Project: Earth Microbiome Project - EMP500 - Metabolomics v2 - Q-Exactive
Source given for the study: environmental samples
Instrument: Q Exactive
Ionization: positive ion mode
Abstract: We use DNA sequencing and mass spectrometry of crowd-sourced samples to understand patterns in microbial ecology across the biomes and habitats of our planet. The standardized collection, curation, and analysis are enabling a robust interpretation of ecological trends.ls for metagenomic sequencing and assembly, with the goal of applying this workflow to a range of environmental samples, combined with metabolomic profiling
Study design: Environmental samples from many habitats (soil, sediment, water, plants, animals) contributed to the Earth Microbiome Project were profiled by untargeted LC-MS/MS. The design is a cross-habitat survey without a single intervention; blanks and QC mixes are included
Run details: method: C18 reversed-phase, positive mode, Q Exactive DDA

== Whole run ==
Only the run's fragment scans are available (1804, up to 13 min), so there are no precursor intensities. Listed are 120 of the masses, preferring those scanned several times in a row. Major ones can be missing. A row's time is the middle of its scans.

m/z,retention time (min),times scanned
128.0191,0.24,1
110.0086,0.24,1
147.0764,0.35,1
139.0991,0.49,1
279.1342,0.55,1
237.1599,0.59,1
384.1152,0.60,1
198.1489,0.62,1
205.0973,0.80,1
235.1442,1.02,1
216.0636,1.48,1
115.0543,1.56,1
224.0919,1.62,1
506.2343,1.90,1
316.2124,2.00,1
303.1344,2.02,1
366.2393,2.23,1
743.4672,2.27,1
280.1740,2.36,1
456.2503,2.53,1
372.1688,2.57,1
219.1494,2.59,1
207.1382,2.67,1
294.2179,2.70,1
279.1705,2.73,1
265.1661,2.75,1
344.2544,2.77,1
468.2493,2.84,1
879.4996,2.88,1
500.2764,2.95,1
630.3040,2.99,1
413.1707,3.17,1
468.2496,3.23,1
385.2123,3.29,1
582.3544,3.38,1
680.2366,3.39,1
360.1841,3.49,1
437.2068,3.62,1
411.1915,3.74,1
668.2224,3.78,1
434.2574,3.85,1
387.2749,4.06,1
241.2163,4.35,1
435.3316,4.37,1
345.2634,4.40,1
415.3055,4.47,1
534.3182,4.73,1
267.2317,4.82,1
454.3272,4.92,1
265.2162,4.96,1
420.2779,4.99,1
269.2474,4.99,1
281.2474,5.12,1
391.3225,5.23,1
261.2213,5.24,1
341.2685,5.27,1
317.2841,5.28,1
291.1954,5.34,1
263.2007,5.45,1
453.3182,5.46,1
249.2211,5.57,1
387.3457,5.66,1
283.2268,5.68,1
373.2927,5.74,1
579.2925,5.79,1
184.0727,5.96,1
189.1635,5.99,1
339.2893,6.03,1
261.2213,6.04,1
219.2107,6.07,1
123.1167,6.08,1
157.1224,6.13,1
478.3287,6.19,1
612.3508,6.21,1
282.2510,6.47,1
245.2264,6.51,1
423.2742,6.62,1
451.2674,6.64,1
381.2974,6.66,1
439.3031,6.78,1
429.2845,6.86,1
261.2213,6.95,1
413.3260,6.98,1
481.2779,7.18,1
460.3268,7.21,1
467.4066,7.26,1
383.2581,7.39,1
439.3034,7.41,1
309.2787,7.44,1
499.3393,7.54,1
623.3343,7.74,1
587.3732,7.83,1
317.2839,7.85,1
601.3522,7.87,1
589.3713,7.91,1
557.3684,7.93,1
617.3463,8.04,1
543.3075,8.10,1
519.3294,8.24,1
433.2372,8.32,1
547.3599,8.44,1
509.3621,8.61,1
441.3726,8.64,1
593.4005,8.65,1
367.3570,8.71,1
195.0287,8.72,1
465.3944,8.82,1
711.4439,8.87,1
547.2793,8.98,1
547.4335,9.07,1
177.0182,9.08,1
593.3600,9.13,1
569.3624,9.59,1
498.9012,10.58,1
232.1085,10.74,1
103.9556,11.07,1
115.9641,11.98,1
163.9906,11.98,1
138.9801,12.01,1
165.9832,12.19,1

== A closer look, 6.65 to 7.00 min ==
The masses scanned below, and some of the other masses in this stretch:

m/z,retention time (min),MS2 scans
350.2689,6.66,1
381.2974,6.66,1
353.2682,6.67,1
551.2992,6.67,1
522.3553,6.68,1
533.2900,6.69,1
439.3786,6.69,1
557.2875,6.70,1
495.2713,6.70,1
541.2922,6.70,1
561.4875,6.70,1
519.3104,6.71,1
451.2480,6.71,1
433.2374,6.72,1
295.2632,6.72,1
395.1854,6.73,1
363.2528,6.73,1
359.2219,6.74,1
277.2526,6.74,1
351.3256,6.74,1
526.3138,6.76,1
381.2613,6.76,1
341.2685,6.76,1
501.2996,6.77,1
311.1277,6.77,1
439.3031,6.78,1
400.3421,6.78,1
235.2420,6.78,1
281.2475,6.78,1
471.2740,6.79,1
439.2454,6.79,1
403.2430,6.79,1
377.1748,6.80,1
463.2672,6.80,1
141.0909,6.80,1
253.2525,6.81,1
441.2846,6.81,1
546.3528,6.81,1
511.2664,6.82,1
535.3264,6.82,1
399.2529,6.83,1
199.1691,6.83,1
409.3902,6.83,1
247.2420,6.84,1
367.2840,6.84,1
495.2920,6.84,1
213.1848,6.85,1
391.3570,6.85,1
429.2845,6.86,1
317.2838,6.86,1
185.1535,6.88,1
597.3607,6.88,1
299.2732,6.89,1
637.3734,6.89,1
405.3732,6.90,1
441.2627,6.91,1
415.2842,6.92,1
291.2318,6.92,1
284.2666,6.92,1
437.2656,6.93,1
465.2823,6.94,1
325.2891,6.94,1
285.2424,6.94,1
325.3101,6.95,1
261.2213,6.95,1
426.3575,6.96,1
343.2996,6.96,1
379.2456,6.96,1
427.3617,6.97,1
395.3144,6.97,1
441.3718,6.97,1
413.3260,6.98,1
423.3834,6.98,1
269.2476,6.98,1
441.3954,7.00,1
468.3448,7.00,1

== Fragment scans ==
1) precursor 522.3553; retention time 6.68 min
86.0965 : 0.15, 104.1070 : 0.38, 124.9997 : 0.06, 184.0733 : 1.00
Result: Lipid: LPC 18:1 (C26H52NO7P, [M+H]+).
Assigned peaks: 86.0965: C5H12N+ | 104.1070: C5H14NO+ | 124.9997: C2H6O4P+ | 184.0733: C5H15NO4P+

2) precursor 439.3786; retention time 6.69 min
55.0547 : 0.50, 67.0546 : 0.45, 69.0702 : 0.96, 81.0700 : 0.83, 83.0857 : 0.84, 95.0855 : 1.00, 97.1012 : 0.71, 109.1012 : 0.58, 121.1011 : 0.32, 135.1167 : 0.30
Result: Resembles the [M+H]+ spectrum of MG 24:1 (m/z 441.3938); the precursor differs by -H2. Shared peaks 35, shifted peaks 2. So [M+H]+ of C27H50O4. Probably two fewer hydrogens (one more ring or double bond); the site is not known. The formula is firmer than the structure.
Assigned peaks: 55.0547: C4H7+ | 67.0546: C5H7+ | 69.0702: C5H9+ | 81.0700: C6H9+ | 83.0857: C6H11+ | 95.0855: C7H11+ | 97.1012: C7H13+ | 109.1012: C8H13+

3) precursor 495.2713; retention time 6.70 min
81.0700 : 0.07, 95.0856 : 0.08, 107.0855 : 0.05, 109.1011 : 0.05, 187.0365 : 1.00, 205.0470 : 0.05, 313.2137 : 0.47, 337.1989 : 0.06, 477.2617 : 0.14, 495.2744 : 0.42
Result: Likely formula C28H40O6 ([M+Na]+, ion C28H40NaO6+). Estimated probability 0.92.
Assigned peaks: 81.0700: C6H9+ | 95.0856: C7H11+ | 107.0855: C8H11+ | 109.1011: C8H13+ | 187.0365: C9H8NaO3+ | 205.0470: C9H10NaO4+ | 313.2137: C19H30NaO2+ | 337.1989: C17H30NaO5+ | 477.2617: C28H38NaO5+ (H2O lost) | 495.2744: C28H40NaO6+ precursor

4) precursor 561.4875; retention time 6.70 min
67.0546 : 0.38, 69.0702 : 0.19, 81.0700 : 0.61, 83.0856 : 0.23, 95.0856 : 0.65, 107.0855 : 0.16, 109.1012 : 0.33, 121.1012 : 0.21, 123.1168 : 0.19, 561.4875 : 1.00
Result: Composition C36H65O4+; not identified further. Estimated probability 1.00.
Assigned peaks: 67.0546: C5H7+ | 69.0702: C5H9+ | 81.0700: C6H9+ | 83.0856: C6H11+ | 95.0856: C7H11+ | 107.0855: C8H11+ | 109.1012: C8H13+ | 123.1168: C9H15+ | 561.4875: C36H65O4+ precursor

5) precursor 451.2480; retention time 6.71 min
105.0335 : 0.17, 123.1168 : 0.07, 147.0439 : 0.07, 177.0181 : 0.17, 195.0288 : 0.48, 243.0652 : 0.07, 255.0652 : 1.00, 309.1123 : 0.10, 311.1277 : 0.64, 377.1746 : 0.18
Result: Composition C28H35O5+; not identified further. Estimated probability 0.99.
Assigned peaks: 105.0335: C7H5O+ | 123.1168: C9H15+ | 147.0439: C9H7O2+ | 177.0181: C9H5O4+ | 195.0288: C9H7O5+ | 243.0652: C14H11O4+ | 255.0652: C15H11O4+ | 309.1123: C19H17O4+ | 311.1277: C19H19O4+ | 377.1746: C24H25O4+ (C4H10O lost)

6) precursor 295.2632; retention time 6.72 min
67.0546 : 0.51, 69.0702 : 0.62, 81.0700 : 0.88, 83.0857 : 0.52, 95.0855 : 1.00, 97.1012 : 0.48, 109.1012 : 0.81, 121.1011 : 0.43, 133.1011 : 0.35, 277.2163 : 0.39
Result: Composition C19H35O2+; not identified further. Estimated probability 1.00.
Assigned peaks: 67.0546: C5H7+ | 69.0702: C5H9+ | 81.0700: C6H9+ | 83.0857: C6H11+ | 95.0855: C7H11+ | 97.1012: C7H13+ | 109.1012: C8H13+ | 133.1011: C10H13+

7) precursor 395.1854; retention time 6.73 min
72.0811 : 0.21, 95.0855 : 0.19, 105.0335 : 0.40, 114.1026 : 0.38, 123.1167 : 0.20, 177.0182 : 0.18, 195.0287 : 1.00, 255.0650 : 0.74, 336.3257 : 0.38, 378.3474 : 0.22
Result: Composition C24H27O5+; not identified further. Estimated probability 0.91.
Assigned peaks: 95.0855: C7H11+ | 105.0335: C7H5O+ | 123.1167: C9H15+ | 177.0182: C9H5O4+ | 195.0287: C9H7O5+ | 255.0650: C15H11O4+

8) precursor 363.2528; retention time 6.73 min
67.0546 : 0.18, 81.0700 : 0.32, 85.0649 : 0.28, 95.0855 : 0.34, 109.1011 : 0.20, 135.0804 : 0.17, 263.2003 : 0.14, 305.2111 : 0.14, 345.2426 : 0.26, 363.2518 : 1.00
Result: Composition C22H35O4+; not identified further. Estimated probability 1.00.
Assigned peaks: 67.0546: C5H7+ | 81.0700: C6H9+ | 85.0649: C5H9O+ | 95.0855: C7H11+ | 109.1011: C8H13+ | 135.0804: C9H11O+ | 263.2003: C17H27O2+ | 305.2111: C19H29O3+ (C3H6O lost) | 345.2426: C22H33O3+ (H2O lost) | 363.2518: C22H35O4+ precursor

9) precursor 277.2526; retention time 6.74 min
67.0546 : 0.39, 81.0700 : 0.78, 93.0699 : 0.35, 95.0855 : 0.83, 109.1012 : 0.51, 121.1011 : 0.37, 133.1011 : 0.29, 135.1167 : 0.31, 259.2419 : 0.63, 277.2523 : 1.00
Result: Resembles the [M+H-H2O]+ spectrum of FA 20:3 (m/z 289.2526); the precursor differs by -C. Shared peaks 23, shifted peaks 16. Ion formula C19H33O+.
Assigned peaks: 67.0546: C5H7+ | 81.0700: C6H9+ | 93.0699: C7H9+ | 95.0855: C7H11+ | 109.1012: C8H13+ | 133.1011: C10H13+ | 259.2419: C19H31+ (H2O lost) | 277.2523: C19H33O+ precursor

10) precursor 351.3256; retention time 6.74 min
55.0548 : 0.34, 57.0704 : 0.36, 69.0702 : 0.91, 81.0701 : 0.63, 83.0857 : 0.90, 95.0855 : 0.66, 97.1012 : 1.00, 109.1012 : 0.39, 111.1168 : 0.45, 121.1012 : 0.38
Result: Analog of FA 22:1; mass difference +12.0000, +C. (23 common, 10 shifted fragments) Formula C23H42O2, [M+H]+. The formula is firmer than the structure.
Assigned peaks: 55.0548: C4H7+ | 57.0704: C4H9+ | 69.0702: C5H9+ | 81.0701: C6H9+ | 83.0857: C6H11+ | 95.0855: C7H11+ | 97.1012: C7H13+ | 109.1012: C8H13+ | 111.1168: C8H15+

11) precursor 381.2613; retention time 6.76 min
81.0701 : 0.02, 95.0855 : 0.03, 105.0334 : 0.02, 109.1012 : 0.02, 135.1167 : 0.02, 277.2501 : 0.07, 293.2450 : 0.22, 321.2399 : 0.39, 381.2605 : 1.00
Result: Likely formula C20H38O5 ([M+Na]+, ion C20H38NaO5+). Estimated probability 0.97.
Assigned peaks: 81.0701: C6H9+ | 95.0855: C7H11+ | 105.0334: C7H5O+ | 109.1012: C8H13+ | 277.2501: C17H34NaO+ | 293.2450: C17H34NaO2+ (C3H4O3 lost) | 321.2399: C18H34NaO3+ (C2H4O2 lost) | 381.2605: C20H38NaO5+ precursor

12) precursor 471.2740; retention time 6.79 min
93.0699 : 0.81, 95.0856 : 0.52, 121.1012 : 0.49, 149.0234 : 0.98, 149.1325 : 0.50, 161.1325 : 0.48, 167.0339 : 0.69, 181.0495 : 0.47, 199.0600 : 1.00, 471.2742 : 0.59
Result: Tentative composition C28H39O6+. Estimated probability 0.70.
Assigned peaks: 93.0699: C7H9+ | 95.0856: C7H11+ | 149.0234: C8H5O3+ | 149.1325: C11H17+ | 161.1325: C12H17+ | 167.0339: C8H7O4+ | 181.0495: C9H9O4+ | 199.0600: C9H11O5+ | 471.2742: C28H39O6+ precursor

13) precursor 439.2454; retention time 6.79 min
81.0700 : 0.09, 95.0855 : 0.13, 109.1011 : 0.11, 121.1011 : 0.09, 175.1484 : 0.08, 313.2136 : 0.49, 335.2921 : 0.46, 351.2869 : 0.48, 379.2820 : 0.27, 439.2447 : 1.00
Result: Composition C25H36NaO5+; not identified further. Estimated probability 0.93. Class: Prenol lipids. This ion alone may not settle the call.
Assigned peaks: 81.0700: C6H9+ | 95.0855: C7H11+ | 109.1011: C8H13+ | 175.1484: C13H19+ | 313.2136: C19H30NaO2+ | 439.2447: C25H36NaO5+ precursor

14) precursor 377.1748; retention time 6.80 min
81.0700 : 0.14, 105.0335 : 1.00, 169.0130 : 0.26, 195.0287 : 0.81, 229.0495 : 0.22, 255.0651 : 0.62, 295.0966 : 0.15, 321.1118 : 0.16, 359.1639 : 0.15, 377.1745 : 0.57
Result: Composition C24H25O4+; not identified further. Estimated probability 0.93.
Assigned peaks: 81.0700: C6H9+ | 105.0335: C7H5O+ | 229.0495: C13H9O4+ | 255.0651: C15H11O4+ | 295.0966: C18H15O4+ (C6H10 lost) | 321.1118: C20H17O4+ (C4H8 lost) | 359.1639: C24H23O3+ (H2O lost) | 377.1745: C24H25O4+ precursor

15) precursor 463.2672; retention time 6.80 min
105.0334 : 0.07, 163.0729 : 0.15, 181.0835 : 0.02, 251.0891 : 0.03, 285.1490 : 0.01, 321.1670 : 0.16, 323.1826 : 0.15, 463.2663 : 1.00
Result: Tentative composition C24H40NaO7+. This ion alone may not settle the call. Estimated probability 0.84.
Assigned peaks: 105.0334: C7H5O+ | 163.0729: C8H12NaO2+ | 181.0835: C8H14NaO3+ | 251.0891: C11H16NaO5+ | 321.1670: C16H26NaO5+ | 323.1826: C16H28NaO5+ | 463.2663: C24H40NaO7+ precursor

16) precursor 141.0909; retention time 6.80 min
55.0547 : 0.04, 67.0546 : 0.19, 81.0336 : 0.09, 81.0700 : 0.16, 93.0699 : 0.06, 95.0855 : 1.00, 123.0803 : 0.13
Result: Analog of FA 9:2; mass difference -14.0157, -CH2. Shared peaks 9, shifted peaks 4. Formula C8H12O2, [M+H]+. Likely change: one CH2 fewer (demethylated form or lower homolog). The formula is firmer than the structure.
Assigned peaks: 55.0547: C4H7+ (C4H6O2 lost) | 67.0546: C5H7+ (C3H6O2 lost) | 81.0336: C5H5O+ (C3H8O lost) | 81.0700: C6H9+ (C2H4O2 lost) | 93.0699: C7H9+ (CH4O2 lost) | 95.0855: C7H11+ (CH2O2 lost) | 123.0803: C8H11O+ (H2O lost)

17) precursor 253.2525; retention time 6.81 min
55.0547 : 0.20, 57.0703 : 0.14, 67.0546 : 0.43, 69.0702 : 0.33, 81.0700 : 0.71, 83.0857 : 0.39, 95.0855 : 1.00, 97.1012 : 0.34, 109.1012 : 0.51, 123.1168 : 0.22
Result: Composition C17H33O+; not identified further. Estimated probability 1.00.
Assigned peaks: 55.0547: C4H7+ | 57.0703: C4H9+ | 67.0546: C5H7+ | 69.0702: C5H9+ | 81.0700: C6H9+ | 83.0857: C6H11+ | 95.0855: C7H11+ | 97.1012: C7H13+ | 109.1012: C8H13+ | 123.1168: C9H15+

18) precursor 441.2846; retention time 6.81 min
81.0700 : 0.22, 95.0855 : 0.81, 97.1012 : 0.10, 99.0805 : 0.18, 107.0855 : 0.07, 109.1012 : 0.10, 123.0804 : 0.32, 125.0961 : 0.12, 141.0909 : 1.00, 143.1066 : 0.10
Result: Tentative composition C24H41O7+. Estimated probability 0.86.
Assigned peaks: 81.0700: C6H9+ | 95.0855: C7H11+ | 97.1012: C7H13+ | 99.0805: C6H11O+ | 107.0855: C8H11+ | 109.1012: C8H13+ | 123.0804: C8H11O+ | 125.0961: C8H13O+ | 141.0909: C8H13O2+ | 143.1066: C8H15O2+

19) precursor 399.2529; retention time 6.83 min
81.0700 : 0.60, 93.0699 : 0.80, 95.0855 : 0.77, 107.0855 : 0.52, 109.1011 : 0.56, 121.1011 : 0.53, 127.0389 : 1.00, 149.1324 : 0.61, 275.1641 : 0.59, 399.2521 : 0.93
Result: Composition C25H35O4+; not identified further. Estimated probability 1.00.
Assigned peaks: 81.0700: C6H9+ | 93.0699: C7H9+ | 95.0855: C7H11+ | 107.0855: C8H11+ | 109.1011: C8H13+ | 127.0389: C6H7O3+ | 149.1324: C11H17+ | 275.1641: C17H23O3+ | 399.2521: C25H35O4+ precursor

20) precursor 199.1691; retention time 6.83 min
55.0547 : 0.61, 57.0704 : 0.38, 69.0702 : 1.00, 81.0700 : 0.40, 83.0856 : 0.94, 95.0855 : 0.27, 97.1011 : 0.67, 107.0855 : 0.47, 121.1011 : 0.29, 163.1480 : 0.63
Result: Composition C12H23O2+; not identified further. Estimated probability 1.00.
Assigned peaks: 55.0547: C4H7+ | 57.0704: C4H9+ | 69.0702: C5H9+ | 81.0700: C6H9+ | 83.0856: C6H11+ | 95.0855: C7H11+ | 97.1011: C7H13+ | 107.0855: C8H11+ | 163.1480: C12H19+ (2 H2O lost)

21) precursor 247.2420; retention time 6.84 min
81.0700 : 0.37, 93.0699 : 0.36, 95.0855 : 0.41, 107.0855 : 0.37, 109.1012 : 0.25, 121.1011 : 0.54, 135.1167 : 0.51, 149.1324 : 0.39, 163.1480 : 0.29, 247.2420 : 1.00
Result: Composition C18H31+; not identified further. Estimated probability 1.00.
Assigned peaks: 81.0700: C6H9+ | 93.0699: C7H9+ | 95.0855: C7H11+ | 107.0855: C8H11+ | 109.1012: C8H13+ | 149.1324: C11H17+ (C7H14 lost) | 163.1480: C12H19+ (C6H12 lost) | 247.2420: C18H31+ precursor

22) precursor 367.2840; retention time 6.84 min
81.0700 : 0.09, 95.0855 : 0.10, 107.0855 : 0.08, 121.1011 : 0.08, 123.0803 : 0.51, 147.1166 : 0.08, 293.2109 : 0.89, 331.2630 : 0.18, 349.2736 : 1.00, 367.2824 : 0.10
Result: Composition C22H39O4+; not identified further. Estimated probability 0.98.
Assigned peaks: 81.0700: C6H9+ | 95.0855: C7H11+ | 107.0855: C8H11+ | 123.0803: C8H11O+ | 147.1166: C11H15+ | 293.2109: C18H29O3+ (C4H10O lost) | 331.2630: C22H35O2+ (2 H2O lost) | 349.2736: C22H37O3+ (H2O lost) | 367.2824: C22H39O4+ precursor

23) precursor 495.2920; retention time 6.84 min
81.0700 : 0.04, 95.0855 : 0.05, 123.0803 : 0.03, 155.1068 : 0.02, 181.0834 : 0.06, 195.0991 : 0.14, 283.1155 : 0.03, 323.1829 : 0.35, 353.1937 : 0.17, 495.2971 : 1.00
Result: Low-mass fragments fit 123.0803 C8H11O+, 95.0855 C7H11+, 81.0700 C6H9+. Candidate ion formulas, none certain: C25H44NaO8+, score 0.16.

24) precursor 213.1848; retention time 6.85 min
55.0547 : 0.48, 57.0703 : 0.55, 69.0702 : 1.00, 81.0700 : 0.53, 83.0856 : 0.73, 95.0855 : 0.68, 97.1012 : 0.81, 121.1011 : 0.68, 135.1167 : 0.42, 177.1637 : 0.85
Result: Composition C13H25O2+; not identified further. Estimated probability 1.00.
Possible structures (probability): 13-Hydroxytridecanoic acid, O=C(O)CCCCCCCCCCCCO as [M+H-H2O]+ 4% | delta-Tridecalactone, CCCCCCCCC1CCCC(=O)O1 as [M+H]+ 4% | 8-hydroxytridecanoic acid, CCCCCC(O)CCCCCCC(=O)O as [M+H-H2O]+ 3% | something else 89%
Assigned peaks: 55.0547: C4H7+ | 57.0703: C4H9+ | 69.0702: C5H9+ | 81.0700: C6H9+ | 83.0856: C6H11+ | 95.0855: C7H11+ | 97.1012: C7H13+ | 177.1637: C13H21+ (2 H2O lost)

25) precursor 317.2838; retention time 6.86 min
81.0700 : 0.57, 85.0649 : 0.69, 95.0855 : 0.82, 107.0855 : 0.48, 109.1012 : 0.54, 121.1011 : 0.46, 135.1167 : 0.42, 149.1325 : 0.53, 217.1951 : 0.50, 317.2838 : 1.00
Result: Composition C22H37O+; not identified further. Estimated probability 0.99.
Assigned peaks: 81.0700: C6H9+ | 85.0649: C5H9O+ | 95.0855: C7H11+ | 107.0855: C8H11+ | 109.1012: C8H13+ | 149.1325: C11H17+ | 217.1951: C16H25+ | 317.2838: C22H37O+ precursor

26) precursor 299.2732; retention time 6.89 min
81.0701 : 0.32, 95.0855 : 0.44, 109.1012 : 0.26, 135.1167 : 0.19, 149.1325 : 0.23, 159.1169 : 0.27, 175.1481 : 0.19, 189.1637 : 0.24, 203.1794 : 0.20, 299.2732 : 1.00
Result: Composition C22H35+; not identified further. Estimated probability 0.98.
Assigned peaks: 81.0701: C6H9+ | 95.0855: C7H11+ | 109.1012: C8H13+ | 149.1325: C11H17+ | 159.1169: C12H15+ | 175.1481: C13H19+ | 189.1637: C14H21+ | 203.1794: C15H23+ (C7H12 lost) | 299.2732: C22H35+ precursor

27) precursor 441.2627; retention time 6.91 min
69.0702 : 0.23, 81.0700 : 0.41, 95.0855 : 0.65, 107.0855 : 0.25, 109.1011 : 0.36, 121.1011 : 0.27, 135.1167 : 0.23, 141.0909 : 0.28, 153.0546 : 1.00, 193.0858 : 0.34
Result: Composition C27H37O5+; not identified further. Estimated probability 0.99.
Assigned peaks: 69.0702: C5H9+ | 81.0700: C6H9+ | 95.0855: C7H11+ | 107.0855: C8H11+ | 109.1011: C8H13+ | 141.0909: C8H13O2+ | 153.0546: C8H9O3+ | 193.0858: C11H13O3+

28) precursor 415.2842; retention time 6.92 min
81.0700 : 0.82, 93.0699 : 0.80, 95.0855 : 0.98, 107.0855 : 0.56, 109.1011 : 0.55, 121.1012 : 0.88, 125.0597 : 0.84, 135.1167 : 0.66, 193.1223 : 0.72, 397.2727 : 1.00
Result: The ion is best explained as C26H39O4+.
Assigned peaks: 81.0700: C6H9+ | 93.0699: C7H9+ | 95.0855: C7H11+ | 107.0855: C8H11+ | 109.1011: C8H13+ | 125.0597: C7H9O2+ | 193.1223: C12H17O2+ | 397.2727: C26H37O3+ (H2O lost)

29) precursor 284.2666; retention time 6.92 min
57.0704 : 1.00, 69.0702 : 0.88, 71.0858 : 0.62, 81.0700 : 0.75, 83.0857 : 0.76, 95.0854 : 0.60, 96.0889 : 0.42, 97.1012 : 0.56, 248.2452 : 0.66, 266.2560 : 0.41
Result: Likely formula C18H34O2 ([M+H]+, ion C18H35O2+). The selected precursor is its M+1 isotope peak. Estimated probability 0.76.

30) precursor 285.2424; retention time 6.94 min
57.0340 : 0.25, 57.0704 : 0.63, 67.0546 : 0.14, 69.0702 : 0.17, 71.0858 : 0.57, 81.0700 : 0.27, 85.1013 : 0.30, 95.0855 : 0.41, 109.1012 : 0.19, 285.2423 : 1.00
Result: C17H34O4, seen as [M+H-H2O]+: MG 14:0. Branching and the place of the chain on the backbone are not determined.
Assigned peaks: 57.0340: C3H5O+ | 57.0704: C4H9+ | 67.0546: C5H7+ | 69.0702: C5H9+ | 71.0858: C5H11+ | 81.0700: C6H9+ | 85.1013: C6H13+ | 95.0855: C7H11+ | 109.1012: C8H13+ | 285.2423: C17H33O3+ precursor

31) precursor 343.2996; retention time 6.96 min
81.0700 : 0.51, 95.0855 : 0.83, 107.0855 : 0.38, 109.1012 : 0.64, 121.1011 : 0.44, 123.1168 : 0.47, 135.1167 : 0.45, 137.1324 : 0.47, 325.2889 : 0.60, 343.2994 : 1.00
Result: Level 3: related to the [M+H-H2O]+ ion of 24(S)-hydroxycholesterol, CC(C)C(O)CCC(C)C1CCC2C3CC=C4CC(O)CCC4(C)C3CCC12C, with -C3H6 (-42.0470 Da). 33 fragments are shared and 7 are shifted. Ion formula C24H39O+. Treat the relationship as a lead only.
Assigned peaks: 81.0700: C6H9+ | 95.0855: C7H11+ | 107.0855: C8H11+ | 109.1012: C8H13+ | 123.1168: C9H15+ | 137.1324: C10H17+ | 325.2889: C24H37+ (H2O lost) | 343.2994: C24H39O+ precursor

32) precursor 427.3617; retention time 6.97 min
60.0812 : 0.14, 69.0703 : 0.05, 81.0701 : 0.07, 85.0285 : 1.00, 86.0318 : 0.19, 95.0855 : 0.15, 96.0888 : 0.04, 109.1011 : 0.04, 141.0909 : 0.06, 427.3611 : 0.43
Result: Composition C25H48NO4+; not identified further. Estimated probability 0.90. Class: Fatty Acyls. The selected precursor is its M+1 isotope peak.

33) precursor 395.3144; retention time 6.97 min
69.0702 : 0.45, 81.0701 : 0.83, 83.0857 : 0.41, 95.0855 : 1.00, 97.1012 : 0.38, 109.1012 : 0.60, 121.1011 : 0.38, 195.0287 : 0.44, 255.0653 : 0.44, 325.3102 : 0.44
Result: Composition C24H43O4+; not identified further. Estimated probability 1.00.
Assigned peaks: 69.0702: C5H9+ | 81.0701: C6H9+ | 83.0857: C6H11+ | 95.0855: C7H11+ | 97.1012: C7H13+ | 109.1012: C8H13+ | 325.3102: C21H41O2+ (C3H2O2 lost)

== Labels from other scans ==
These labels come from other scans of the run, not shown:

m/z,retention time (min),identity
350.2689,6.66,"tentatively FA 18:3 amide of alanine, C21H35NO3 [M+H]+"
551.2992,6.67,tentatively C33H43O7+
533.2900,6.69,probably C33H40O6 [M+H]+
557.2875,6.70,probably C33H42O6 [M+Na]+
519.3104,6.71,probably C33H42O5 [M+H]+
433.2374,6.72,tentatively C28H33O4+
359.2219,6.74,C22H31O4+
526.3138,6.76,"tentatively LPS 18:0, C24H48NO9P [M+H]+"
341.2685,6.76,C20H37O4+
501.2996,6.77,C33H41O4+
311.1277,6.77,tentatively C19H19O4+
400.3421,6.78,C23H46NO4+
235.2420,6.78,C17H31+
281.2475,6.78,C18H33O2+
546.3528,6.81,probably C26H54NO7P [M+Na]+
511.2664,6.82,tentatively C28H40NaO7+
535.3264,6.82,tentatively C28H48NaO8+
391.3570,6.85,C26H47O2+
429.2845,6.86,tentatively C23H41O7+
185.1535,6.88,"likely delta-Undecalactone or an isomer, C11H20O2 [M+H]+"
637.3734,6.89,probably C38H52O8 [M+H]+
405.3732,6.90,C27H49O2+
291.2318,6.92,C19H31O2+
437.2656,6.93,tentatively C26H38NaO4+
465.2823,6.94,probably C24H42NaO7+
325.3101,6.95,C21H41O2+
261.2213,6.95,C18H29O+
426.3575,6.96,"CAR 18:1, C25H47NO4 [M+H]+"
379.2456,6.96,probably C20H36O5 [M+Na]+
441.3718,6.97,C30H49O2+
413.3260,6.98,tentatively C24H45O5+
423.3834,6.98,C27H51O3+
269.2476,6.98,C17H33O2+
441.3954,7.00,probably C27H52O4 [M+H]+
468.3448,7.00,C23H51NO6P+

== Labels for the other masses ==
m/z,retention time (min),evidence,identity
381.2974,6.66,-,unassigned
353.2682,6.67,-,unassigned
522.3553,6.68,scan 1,"LPC 18:1, C26H52NO7P [M+H]+"
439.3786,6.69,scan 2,probably C27H50O4 [M+H]+
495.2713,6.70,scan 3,probably C28H40O6 [M+Na]+
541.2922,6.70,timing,probably [M+Na]+ of the molecule that gives 519.3104 (C33H42O5)
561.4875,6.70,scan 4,C36H65O4+
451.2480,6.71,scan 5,C28H35O5+
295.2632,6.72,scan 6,C19H35O2+
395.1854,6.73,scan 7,C24H27O5+
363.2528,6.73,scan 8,C22H35O4+
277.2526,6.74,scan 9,C19H33O+
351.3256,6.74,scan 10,probably C23H42O2 [M+H]+
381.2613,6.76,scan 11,probably C20H38O5 [M+Na]+
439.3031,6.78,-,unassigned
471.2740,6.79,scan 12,tentatively C28H39O6+
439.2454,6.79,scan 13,probably C25H36NaO5+
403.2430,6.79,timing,probably [M+2Na-H]+ of the molecule that gives 381.2613 (C20H38O5)
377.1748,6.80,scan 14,C24H25O4+
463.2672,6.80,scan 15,tentatively C24H40NaO7+
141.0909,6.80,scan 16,probably C8H12O2 [M+H]+
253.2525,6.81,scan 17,C17H33O+
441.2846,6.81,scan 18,tentatively C24H41O7+
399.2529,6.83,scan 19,C25H35O4+
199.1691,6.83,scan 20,C12H23O2+
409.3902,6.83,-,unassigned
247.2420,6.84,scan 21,C18H31+
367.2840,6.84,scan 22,C22H39O4+
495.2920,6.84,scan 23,unassigned
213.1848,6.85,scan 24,C13H25O2+
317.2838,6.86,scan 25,C22H37O+
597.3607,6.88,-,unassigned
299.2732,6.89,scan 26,C22H35+
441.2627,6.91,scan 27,C27H37O5+
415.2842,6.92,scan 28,C26H39O4+
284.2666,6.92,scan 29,perhaps an isotope peak of C18H35O2+
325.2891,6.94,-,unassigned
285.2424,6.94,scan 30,"putatively MG 14:0, C17H34O4 [M+H-H2O]+"
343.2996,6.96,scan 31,C24H39O+
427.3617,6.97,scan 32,perhaps an isotope peak of C25H48NO4+
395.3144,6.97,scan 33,C24H43O4+

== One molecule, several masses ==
- At 6.71 min, 2 masses probably come from one molecule, C33H42O5: 519.3104 [M+H]+ and 541.2922 [M+Na]+.
- At 6.76 min, 2 masses probably come from one molecule, C20H38O5: 381.2613 [M+Na]+ and 403.2430 [M+2Na-H]+.